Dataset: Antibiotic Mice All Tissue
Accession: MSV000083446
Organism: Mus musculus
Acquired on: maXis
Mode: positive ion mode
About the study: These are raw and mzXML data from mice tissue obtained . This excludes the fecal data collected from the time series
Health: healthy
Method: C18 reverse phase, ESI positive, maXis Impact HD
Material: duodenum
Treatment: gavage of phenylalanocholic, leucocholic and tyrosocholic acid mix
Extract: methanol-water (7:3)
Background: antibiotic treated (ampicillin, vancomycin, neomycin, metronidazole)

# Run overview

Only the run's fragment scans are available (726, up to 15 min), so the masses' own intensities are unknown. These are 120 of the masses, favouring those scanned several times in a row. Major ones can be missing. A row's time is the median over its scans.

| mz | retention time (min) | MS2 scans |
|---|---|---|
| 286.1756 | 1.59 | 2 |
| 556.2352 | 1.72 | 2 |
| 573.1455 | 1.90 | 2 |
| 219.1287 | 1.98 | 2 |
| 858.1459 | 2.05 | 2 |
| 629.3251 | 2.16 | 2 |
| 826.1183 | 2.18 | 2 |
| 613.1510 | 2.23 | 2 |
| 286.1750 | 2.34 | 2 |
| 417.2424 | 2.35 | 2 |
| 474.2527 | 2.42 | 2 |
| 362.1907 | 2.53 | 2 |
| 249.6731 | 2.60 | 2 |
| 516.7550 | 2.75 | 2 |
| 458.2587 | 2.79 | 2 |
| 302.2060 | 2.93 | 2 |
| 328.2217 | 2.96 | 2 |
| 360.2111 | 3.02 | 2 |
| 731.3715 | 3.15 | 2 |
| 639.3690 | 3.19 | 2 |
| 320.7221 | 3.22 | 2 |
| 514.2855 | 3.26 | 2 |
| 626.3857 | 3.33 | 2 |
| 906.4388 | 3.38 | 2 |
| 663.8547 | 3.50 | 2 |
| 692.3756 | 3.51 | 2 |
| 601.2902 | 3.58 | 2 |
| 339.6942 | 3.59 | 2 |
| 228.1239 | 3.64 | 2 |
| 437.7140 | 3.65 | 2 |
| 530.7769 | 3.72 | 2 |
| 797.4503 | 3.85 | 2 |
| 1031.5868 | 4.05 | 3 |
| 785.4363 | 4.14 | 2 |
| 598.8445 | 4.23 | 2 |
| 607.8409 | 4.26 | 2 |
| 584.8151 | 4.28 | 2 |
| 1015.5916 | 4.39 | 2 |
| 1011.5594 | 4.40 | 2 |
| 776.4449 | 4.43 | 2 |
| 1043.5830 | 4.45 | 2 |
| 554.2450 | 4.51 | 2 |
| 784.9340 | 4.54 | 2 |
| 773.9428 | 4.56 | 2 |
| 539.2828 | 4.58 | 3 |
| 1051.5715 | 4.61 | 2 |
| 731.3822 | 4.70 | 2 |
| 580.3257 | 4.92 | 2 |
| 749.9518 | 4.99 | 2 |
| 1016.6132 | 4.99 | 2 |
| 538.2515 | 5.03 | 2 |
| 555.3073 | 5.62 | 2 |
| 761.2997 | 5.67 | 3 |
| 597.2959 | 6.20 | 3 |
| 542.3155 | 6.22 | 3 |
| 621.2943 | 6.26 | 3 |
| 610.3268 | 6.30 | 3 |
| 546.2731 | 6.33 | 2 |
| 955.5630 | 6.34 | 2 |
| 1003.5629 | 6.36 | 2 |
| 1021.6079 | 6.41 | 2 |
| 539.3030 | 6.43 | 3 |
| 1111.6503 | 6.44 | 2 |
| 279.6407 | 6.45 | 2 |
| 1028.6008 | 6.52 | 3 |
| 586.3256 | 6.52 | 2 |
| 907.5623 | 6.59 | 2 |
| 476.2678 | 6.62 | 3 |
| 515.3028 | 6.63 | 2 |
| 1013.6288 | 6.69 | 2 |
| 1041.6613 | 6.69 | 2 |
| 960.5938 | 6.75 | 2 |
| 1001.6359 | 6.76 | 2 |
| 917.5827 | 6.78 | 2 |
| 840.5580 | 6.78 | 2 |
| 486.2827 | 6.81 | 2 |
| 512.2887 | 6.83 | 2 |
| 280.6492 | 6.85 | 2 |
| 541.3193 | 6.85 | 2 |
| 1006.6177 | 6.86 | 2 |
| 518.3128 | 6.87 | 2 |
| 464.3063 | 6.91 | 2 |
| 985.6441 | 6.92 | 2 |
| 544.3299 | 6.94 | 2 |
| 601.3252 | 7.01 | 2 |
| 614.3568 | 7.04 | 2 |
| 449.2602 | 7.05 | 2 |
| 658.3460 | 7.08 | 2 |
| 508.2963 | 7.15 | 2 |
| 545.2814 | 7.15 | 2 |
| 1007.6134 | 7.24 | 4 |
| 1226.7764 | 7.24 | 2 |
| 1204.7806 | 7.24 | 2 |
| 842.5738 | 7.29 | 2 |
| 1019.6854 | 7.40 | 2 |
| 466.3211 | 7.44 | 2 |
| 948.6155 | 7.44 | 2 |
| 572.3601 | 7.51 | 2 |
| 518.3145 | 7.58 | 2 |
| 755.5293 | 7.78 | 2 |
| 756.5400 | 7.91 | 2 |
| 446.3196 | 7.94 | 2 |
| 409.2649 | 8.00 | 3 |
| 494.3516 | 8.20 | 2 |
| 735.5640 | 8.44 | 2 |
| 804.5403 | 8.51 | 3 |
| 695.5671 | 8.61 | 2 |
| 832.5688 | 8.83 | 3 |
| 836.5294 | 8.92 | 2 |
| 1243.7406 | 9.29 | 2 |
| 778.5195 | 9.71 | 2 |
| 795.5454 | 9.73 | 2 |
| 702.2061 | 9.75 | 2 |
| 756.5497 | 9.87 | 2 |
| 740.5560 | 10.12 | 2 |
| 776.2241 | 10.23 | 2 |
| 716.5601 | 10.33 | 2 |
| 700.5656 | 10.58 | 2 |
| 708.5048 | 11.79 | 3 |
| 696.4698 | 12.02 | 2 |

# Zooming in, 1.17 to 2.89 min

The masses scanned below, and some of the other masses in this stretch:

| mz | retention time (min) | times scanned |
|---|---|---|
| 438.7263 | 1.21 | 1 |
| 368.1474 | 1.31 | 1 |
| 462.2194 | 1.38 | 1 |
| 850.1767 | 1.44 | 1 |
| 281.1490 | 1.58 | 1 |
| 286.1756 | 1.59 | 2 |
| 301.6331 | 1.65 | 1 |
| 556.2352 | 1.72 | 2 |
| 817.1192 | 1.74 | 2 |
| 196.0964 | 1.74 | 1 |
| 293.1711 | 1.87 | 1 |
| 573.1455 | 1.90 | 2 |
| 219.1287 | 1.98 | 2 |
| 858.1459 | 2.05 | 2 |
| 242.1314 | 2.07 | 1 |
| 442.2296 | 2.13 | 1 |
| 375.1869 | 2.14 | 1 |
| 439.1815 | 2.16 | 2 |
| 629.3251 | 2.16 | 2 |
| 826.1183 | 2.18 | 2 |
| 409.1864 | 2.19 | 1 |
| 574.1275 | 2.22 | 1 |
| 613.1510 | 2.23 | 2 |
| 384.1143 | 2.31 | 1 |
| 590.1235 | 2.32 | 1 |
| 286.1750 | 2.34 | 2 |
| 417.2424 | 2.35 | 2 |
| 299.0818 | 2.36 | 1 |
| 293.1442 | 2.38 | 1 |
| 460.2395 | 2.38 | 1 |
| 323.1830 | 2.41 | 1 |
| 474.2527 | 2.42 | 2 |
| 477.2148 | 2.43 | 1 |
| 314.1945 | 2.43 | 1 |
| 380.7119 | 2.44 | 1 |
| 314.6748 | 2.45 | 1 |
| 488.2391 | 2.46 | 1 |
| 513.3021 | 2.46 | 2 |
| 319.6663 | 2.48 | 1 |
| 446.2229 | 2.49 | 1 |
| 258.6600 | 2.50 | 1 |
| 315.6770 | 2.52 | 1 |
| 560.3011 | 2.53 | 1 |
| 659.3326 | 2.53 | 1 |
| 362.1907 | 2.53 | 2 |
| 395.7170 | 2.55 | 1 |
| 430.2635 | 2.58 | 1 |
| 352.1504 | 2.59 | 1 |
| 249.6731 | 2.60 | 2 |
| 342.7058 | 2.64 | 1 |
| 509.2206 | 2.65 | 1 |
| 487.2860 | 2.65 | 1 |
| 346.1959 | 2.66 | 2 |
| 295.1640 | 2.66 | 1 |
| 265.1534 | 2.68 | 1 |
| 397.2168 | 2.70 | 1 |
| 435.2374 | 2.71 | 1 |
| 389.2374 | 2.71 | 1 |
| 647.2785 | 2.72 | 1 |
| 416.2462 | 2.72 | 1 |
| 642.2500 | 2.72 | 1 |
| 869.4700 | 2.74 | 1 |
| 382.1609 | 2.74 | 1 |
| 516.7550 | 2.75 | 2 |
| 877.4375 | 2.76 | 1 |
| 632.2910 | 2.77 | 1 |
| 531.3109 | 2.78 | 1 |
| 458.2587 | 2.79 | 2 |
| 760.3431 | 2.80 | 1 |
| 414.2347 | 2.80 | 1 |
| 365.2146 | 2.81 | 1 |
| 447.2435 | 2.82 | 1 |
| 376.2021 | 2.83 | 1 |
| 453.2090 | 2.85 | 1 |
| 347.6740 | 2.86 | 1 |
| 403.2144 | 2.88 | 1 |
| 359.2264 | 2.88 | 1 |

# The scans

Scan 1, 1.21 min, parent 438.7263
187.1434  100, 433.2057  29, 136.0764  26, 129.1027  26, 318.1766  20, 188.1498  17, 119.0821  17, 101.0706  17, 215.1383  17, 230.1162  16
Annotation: By mass alone: 136.0764 C8H10NO+, 129.1027 C6H13N2O+, 101.0706 C4H9N2O+. Formula: undetermined. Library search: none.

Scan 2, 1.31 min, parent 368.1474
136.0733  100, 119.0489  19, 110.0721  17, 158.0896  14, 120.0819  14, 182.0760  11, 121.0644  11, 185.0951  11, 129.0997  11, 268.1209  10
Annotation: Formula: undetermined. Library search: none.

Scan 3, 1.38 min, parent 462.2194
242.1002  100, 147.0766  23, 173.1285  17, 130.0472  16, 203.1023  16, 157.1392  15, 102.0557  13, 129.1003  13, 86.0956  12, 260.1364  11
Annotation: By mass alone: 102.0557 C4H8NO2+, 86.0956 C5H12N+. Formula: undetermined. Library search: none.

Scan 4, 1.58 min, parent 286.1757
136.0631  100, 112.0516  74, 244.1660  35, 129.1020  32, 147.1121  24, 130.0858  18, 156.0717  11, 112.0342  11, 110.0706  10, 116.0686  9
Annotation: Mass differences fit C2H2O to 244.1660. By mass alone: 147.1121 C6H15N2O2+. Ranked ion formulas (unconfirmed): C13H24N3O4+ 0.19. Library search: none.

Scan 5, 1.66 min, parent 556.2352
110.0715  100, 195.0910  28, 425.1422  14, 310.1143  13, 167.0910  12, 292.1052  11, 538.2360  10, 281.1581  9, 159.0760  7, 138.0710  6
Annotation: C22H34N7O10+; most likely C22H33N7O10 as [M+H]+. No structure assigned. Class: Polypeptides. A better scan would help confirm this.
Possible structures for C22H33N7O10 [M+H]+ (probability):
  CC(C)CC(NC(=O)C(CC(=O)O)NC(=O)C(CC(=O)O)NC(=O)CNC(=O)C(N)Cc1cnc[nH]1)C(=O)O (in silico): 0.07
  CCC(C)C(NC(=O)C(CC(=O)O)NC(=O)C(CC(=O)O)NC(=O)CNC(=O)C(N)Cc1cnc[nH]1)C(=O)O (in silico): 0.05
  something else: 0.88
Peak formulas, by exact mass:
  110.0715: C5H8N3+
  159.0760: C6H11N2O3+
  167.0910: C6H15O5+
  195.0910: C13H11N2+

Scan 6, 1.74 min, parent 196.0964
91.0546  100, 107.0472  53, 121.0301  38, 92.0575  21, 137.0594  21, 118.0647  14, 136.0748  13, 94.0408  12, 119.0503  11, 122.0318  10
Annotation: Mass differences fit C2H4O2 to 136.0748. By mass alone: 118.0647 C8H8N+, 91.0546 C7H7+. Formula: undetermined. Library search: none.

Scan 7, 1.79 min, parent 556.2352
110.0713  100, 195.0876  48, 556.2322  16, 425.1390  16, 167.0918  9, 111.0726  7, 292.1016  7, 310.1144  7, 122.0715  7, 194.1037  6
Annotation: C22H34N7O10+; most likely C22H33N7O10 as [M+H]+. No structure assigned. Class: Polypeptides. A better scan would help confirm this.
Possible structures for C22H33N7O10 [M+H]+ (probability):
  CC(C)CC(NC(=O)C(CC(=O)O)NC(=O)C(CC(=O)O)NC(=O)CNC(=O)C(N)Cc1cnc[nH]1)C(=O)O (in silico): 0.07
  CCC(C)C(NC(=O)C(CC(=O)O)NC(=O)C(CC(=O)O)NC(=O)CNC(=O)C(N)Cc1cnc[nH]1)C(=O)O (in silico): 0.05
  something else: 0.88
Peak formulas, by exact mass:
  110.0713: C5H8N3+
  122.0715: C6H8N3+
  194.1037: C8H12N5O+
  195.0876: C8H11N4O2+
  425.1390: C16H21N6O8+
  556.2322: precursor

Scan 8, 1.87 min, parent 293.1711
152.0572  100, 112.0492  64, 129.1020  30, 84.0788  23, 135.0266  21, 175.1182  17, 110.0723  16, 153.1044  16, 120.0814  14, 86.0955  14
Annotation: By mass alone: 120.0814 C8H10N+, 112.0492 C4H6N3O+, 86.0955 C5H12N+. Formula: undetermined. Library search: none.

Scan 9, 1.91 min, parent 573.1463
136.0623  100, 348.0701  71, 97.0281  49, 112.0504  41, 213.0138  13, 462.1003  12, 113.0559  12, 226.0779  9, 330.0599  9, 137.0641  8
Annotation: C19H26N8O11P+; most likely C19H25N8O11P as [M+H]+. No structure assigned.
Possible structures for C19H25N8O11P [M+H]+ (probability):
  CpA, Nc1ccn(C2OC(CO)C(OP(=O)(O)OCC3OC(n4cnc5c(N)ncnc54)C(O)C3O)C2O)c(=O)n1: 0.10
  Nc1ccn(C2OC(COP(=O)(O)OC3C(CO)OC(n4cnc5c(N)ncnc54)C3O)C(O)C2O)c(=O)n1: 0.09
  Nc1ccn(C2OC(CO)C(O)C2OP(=O)(O)OCC2OC(n3cnc4c(N)ncnc43)C(O)C2O)c(=O)n1: 0.08
  Nc1ccn(C2OC(COP(=O)(O)OC3C(O)C(CO)OC3n3cnc4c(N)ncnc43)C(O)C2O)c(=O)n1: 0.05
  something else: 0.68
Peak formulas, by exact mass:
  97.0281: C5H5O2+
  112.0504: C4H6N3O+

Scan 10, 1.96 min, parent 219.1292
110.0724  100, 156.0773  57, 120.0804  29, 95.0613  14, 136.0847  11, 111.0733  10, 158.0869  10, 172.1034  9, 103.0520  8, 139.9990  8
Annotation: Formula: undetermined. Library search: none.

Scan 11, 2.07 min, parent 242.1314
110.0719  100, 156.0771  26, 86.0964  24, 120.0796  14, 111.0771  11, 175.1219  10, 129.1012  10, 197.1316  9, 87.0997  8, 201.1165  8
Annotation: By mass alone: 86.0964 C5H12N+. Ranked ion formulas (unconfirmed): C11H20N3OS+ 0.10. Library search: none.

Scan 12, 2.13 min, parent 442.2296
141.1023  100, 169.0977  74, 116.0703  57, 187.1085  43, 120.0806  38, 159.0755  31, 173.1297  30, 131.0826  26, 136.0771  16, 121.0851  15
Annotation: C19H32N5O7+; most likely C19H31N5O7 as [M+H]+. No structure assigned. Class: Polypeptides. A better scan would help confirm this.
Possible structures for C19H31N5O7 [M+H]+ (probability):
  CC(N)C(=O)NC(CO)C(=O)N1CCCC1C(=O)NC(C)C(=O)N1CCCC1C(=O)O (in silico): 0.09
  CC(NC(=O)C1CCCN1C(=O)C(C)NC(=O)C(N)CO)C(=O)N1CCCC1C(=O)O (in silico): 0.05
  something else: 0.86
Peak formulas, by exact mass:
  116.0703: C5H10NO2+
  120.0806: C8H10N+
  141.1023: C7H13N2O+
  159.0755: C6H11N2O3+
  169.0977: C8H13N2O2+
  187.1085: C8H15N2O3+

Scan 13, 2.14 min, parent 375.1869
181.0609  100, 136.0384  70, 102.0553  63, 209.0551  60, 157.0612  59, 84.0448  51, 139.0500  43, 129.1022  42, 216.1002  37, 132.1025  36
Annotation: By mass alone: 132.1025 C6H14NO2+, 102.0553 C4H8NO2+, 84.0448 C4H6NO+. Formula: undetermined. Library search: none.

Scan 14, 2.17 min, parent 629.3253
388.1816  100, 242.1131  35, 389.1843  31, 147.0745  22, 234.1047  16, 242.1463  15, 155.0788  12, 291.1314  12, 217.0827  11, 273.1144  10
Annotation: C26H45N8O10+; most likely C26H44N8O10 as [M+H]+. No structure assigned.
Peak formulas, by exact mass:
  242.1463: C6H20N5O5+
  388.1816: C15H26N5O7+

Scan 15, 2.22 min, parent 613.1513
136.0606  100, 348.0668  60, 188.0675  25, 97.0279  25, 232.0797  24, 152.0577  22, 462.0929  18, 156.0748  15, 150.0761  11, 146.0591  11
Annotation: C20H26N10O11P+; most likely C20H25N10O11P as [M+H]+. No structure assigned. Class: Purine nucleotides.
Possible structures for C20H25N10O11P [M+H]+ (probability):
  Nc1nc2c(ncn2C2OC(COP(=O)(O)OC3C(CO)OC(n4cnc5c(N)ncnc54)C3O)C(O)C2O)c(=O)[nH]1: 0.19
  Nc1nc2c(ncn2C2OC(CO)C(OP(=O)(O)OCC3OC(n4cnc5c(N)ncnc54)C(O)C3O)C2O)c(=O)[nH]1: 0.16
  Nc1nc2c(ncn2C2OC(CO)C(O)C2OP(=O)(O)OCC2OC(n3cnc4c(N)ncnc43)C(O)C2O)c(=O)[nH]1: 0.12
  COC1OC(n2cnc3c(=O)[nH]c(N)nc32)C(O)C1OP(=O)(O)OCC1OC(n2cnc3c(N)ncnc32)C(O)C1O: 0.05
  COC1OC(n2cnc3c(N)ncnc32)C(O)C1OP(=O)(O)OCC1OC(n2cnc3c(=O)[nH]c(N)nc32)C(O)C1O: 0.04
  something else: 0.44
Peak formulas, by exact mass:
  97.0279: C5H5O2+

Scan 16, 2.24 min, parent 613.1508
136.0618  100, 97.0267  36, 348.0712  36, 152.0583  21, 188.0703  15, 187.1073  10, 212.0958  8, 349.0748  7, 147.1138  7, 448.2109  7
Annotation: C20H26N10O11P+; most likely C20H25N10O11P as [M+H]+. No structure assigned. Class: Purine nucleotides.
Possible structures for C20H25N10O11P [M+H]+ (probability):
  Nc1nc2c(ncn2C2OC(COP(=O)(O)OC3C(CO)OC(n4cnc5c(N)ncnc54)C3O)C(O)C2O)c(=O)[nH]1: 0.21
  Nc1nc2c(ncn2C2OC(CO)C(O)C2OP(=O)(O)OCC2OC(n3cnc4c(N)ncnc43)C(O)C2O)c(=O)[nH]1: 0.12
  Nc1nc2c(ncn2C2OC(CO)C(OP(=O)(O)OCC3OC(n4cnc5c(N)ncnc54)C(O)C3O)C2O)c(=O)[nH]1: 0.09
  COC1OC(n2cnc3c(N)ncnc32)C(O)C1OP(=O)(O)OCC1OC(n2cnc3c(=O)[nH]c(N)nc32)C(O)C1O: 0.06
  COC1OC(n2cnc3c(=O)[nH]c(N)nc32)C(O)C1OP(=O)(O)OCC1OC(n2cnc3c(N)ncnc32)C(O)C1O: 0.04
  something else: 0.48
Peak formulas, by exact mass:
  136.0618: C5H6N5+

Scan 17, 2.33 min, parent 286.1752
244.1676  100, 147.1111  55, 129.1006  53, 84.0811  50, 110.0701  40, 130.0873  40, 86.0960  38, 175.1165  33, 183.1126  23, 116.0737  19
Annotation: Tentative composition C13H24N3O4+.

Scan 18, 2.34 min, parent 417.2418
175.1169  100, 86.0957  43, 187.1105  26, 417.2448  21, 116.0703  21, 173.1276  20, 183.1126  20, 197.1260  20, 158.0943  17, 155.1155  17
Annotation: Tentative composition C17H33N6O6+. A better scan would help confirm this.
Peak formulas, by exact mass:
  86.0957: C5H12N+
  116.0703: C5H10NO2+
  173.1276: C8H17N2O2+
  183.1126: C9H15N2O2+
  187.1105: C13H15O+
  197.1260: C8H15N5O+•
  417.2448: precursor

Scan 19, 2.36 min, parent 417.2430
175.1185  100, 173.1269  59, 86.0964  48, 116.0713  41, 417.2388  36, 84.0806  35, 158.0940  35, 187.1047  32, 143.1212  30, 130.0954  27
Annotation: C17H33N6O6+; most likely C17H32N6O6 as [M+H]+. No structure assigned. Class: Polypeptides. A better scan would help confirm this.
Peak formulas, by exact mass:
  84.0806: C5H10N+
  86.0964: C5H12N+
  116.0713: C5H10NO2+
  175.1185: C6H15N4O2+

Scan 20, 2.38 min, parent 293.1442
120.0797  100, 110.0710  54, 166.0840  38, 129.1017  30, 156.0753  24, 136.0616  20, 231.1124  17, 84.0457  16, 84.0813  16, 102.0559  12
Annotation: By mass alone: 84.0813 C5H10N+. Ranked ion formulas (unconfirmed): C10H21N4O6+ 0.12. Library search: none.

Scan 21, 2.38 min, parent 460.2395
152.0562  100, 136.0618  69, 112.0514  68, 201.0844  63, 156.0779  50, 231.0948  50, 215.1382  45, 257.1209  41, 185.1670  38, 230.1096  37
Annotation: Formula: undetermined. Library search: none.

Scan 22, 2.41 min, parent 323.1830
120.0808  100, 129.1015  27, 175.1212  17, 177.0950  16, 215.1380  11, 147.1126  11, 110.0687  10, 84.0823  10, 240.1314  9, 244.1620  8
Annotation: By mass alone: 120.0808 C8H10N+. Formula: undetermined. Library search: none.

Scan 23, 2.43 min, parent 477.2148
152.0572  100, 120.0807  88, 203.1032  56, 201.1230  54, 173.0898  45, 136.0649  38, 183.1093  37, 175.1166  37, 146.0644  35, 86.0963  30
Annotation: By mass alone: 120.0807 C8H10N+, 86.0963 C5H12N+. Formula: undetermined. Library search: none.

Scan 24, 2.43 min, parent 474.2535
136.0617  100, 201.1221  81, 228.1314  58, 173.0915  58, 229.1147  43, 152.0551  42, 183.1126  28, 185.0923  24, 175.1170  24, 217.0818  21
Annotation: Formula: undetermined. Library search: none.

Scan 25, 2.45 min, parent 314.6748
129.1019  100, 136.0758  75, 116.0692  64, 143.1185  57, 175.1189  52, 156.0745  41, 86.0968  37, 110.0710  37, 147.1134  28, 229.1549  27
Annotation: By mass alone: 86.0968 C5H12N+. Formula: undetermined. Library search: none.

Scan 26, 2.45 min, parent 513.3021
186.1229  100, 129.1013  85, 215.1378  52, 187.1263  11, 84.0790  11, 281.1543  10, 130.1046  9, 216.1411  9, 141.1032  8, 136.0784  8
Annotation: C23H41N6O7+; most likely C23H40N6O7 as [M+H]+. No structure assigned.
Possible structures for C23H40N6O7 [M+H]+ (probability):
  CC(=O)NC(C)C(=O)NCC(=O)NC(CCCCN)C(=O)N1CCCC1C(=O)NC(C(=O)O)C(C)C (in silico): 0.13
  something else: 0.87
Peak formulas, by exact mass:
  129.1013: C6H13N2O+
  186.1229: C8H16N3O2+
  215.1378: C10H19N2O3+

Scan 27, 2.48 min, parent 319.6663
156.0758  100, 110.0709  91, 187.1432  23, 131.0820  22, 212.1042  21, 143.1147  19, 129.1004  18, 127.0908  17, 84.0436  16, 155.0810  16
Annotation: Formula: undetermined. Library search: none.

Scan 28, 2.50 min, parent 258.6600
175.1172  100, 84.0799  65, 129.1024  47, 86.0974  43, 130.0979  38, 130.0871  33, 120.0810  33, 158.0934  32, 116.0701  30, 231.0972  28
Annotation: Formula: undetermined. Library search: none.

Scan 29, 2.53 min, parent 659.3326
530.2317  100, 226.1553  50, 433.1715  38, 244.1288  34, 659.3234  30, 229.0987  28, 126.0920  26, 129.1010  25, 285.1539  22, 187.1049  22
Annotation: By mass alone: 126.0920 C7H12NO+. Formula: undetermined. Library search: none.

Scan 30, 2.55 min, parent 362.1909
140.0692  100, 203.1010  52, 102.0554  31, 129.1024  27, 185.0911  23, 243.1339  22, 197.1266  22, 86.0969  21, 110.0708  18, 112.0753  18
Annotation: By mass alone: 102.0554 C4H8NO2+, 86.0969 C5H12N+. Ranked ion formulas (unconfirmed): C15H28N3O7+ 0.15. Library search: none.

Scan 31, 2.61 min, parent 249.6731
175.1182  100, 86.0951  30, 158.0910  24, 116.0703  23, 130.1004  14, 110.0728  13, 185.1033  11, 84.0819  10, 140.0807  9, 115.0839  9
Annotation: Formula: undetermined. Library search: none.

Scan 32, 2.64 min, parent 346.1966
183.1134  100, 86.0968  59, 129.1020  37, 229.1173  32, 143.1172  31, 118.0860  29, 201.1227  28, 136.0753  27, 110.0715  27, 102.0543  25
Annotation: [M+H]+ of C15H27N3O6; a weak lead is Glu-Val-Val, CC(C)C(NC(=O)C(NC(=O)C(N)CCC(=O)O)C(C)C)C(=O)O or something close to it.
Possible structures for C15H27N3O6 [M+H]+ (probability):
  Glu-Val-Val, CC(C)C(NC(=O)C(NC(=O)C(N)CCC(=O)O)C(C)C)C(=O)O: 0.37
  something else: 0.63
Peak formulas, by exact mass:
  86.0968: C5H12N+
  102.0543: C4H8NO2+
  110.0715: C5H8N3+
  118.0860: C5H12NO2+
  129.1020: C6H13N2O+
  136.0753: C8H10NO+
  143.1172: C7H15N2O+
  183.1134: C9H15N2O2+
  201.1227: C9H17N2O3+
  229.1173: C10H17N2O4+

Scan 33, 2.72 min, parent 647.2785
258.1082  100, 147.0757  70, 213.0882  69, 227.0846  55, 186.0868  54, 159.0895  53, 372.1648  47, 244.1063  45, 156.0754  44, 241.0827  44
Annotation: By mass alone: 147.0757 C5H11N2O3+. Formula: undetermined. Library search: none.

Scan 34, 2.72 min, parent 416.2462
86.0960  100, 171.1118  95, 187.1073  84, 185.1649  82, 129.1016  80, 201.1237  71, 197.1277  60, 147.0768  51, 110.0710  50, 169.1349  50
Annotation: By mass alone: 86.0960 C5H12N+. Formula: undetermined. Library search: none.

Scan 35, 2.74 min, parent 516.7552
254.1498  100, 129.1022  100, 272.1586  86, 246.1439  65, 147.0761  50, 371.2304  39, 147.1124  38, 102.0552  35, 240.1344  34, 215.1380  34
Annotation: By mass alone: 102.0552 C4H8NO2+. Formula: undetermined. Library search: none.

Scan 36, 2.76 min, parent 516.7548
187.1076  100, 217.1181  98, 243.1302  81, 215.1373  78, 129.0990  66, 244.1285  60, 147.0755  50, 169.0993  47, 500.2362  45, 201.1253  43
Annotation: By mass alone: 147.0755 C5H11N2O3+. Formula: undetermined. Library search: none.

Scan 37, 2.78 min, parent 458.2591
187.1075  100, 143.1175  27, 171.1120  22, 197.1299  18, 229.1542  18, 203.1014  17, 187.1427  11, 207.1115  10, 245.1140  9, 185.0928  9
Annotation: Tentative composition C23H40NO6S+. This spectrum alone may not be enough to confirm it. Much of the strong signal is not assigned to this ion.

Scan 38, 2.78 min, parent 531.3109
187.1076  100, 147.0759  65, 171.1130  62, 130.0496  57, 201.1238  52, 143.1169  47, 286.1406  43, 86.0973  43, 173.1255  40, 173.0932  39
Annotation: By mass alone: 130.0496 C5H8NO3+, 86.0973 C5H12N+. Formula: undetermined. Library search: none.

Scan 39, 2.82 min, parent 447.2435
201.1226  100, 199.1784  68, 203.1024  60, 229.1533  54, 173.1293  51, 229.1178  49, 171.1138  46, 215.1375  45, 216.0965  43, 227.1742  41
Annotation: Formula: undetermined. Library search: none.

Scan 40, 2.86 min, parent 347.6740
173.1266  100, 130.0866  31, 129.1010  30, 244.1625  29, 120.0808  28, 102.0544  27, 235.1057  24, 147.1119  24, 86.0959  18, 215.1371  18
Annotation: By mass alone: 147.1119 C6H15N2O2+, 130.0866 C6H12NO2+, 120.0808 C8H10N+, 102.0544 C4H8NO2+, 86.0959 C5H12N+. Formula: undetermined. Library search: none.

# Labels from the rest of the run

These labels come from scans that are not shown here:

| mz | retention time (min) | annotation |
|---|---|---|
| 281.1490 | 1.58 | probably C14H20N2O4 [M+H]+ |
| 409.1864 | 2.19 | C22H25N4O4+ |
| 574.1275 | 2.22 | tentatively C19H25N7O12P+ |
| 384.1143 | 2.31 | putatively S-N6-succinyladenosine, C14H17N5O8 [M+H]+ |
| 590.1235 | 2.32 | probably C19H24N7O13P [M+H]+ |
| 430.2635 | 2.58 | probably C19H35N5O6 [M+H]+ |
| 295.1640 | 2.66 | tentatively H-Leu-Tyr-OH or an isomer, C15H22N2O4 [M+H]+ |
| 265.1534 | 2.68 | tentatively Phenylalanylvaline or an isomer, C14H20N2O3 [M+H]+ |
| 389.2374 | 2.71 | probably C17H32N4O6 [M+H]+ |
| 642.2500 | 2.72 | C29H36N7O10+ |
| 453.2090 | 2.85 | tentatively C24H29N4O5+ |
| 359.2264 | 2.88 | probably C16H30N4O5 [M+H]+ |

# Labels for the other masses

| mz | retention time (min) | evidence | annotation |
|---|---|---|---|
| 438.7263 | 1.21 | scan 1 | not assigned |
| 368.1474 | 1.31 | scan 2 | not assigned |
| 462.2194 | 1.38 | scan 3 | not assigned |
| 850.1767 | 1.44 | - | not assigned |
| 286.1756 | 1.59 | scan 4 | not assigned |
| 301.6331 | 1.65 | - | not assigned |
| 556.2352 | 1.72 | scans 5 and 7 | probably C22H33N7O10 [M+H]+ |
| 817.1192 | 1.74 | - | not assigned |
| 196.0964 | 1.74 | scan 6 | not assigned |
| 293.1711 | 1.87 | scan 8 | not assigned |
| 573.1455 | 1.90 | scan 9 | probably C19H25N8O11P [M+H]+ |
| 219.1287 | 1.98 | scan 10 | not assigned |
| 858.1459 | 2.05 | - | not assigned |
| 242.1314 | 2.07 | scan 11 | not assigned |
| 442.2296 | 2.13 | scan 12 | probably C19H31N5O7 [M+H]+ |
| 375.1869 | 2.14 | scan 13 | not assigned |
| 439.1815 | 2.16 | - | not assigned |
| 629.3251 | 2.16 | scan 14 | probably C26H44N8O10 [M+H]+ |
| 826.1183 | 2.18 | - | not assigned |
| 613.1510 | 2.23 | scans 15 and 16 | probably C20H25N10O11P [M+H]+ |
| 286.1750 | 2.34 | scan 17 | tentatively C13H24N3O4+ |
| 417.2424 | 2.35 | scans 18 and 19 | probably C17H32N6O6 [M+H]+ |
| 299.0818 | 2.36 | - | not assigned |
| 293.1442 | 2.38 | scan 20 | not assigned |
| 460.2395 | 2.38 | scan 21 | not assigned |
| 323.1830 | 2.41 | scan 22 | not assigned |
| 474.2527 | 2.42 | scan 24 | not assigned |
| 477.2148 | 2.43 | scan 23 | not assigned |
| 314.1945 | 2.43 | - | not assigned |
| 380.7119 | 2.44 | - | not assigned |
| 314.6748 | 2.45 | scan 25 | not assigned |
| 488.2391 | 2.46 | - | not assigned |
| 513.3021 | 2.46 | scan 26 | probably C23H40N6O7 [M+H]+ |
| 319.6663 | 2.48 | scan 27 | not assigned |
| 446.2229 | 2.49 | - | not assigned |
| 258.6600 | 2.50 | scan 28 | not assigned |
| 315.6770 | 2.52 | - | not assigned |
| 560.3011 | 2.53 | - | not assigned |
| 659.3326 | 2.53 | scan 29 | not assigned |
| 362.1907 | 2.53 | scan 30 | not assigned |
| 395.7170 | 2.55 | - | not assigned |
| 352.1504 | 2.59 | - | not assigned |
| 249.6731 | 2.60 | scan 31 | not assigned |
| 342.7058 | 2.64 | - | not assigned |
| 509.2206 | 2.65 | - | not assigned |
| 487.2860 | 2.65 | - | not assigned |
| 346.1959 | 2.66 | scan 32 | tentatively Glu-Val-Val or an isomer, C15H27N3O6 [M+H]+ |
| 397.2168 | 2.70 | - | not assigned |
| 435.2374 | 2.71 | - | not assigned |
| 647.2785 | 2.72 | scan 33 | not assigned |
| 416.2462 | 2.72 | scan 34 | not assigned |
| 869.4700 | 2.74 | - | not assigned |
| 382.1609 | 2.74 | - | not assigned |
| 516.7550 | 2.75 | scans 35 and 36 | not assigned |
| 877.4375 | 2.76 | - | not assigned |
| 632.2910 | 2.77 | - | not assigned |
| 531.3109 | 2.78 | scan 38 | not assigned |
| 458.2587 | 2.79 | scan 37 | tentatively C23H40NO6S+ (the spectrum may be mixed) |
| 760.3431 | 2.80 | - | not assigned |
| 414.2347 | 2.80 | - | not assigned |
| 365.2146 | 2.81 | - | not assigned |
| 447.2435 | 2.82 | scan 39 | not assigned |
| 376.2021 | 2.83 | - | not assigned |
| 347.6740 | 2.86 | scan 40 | not assigned |
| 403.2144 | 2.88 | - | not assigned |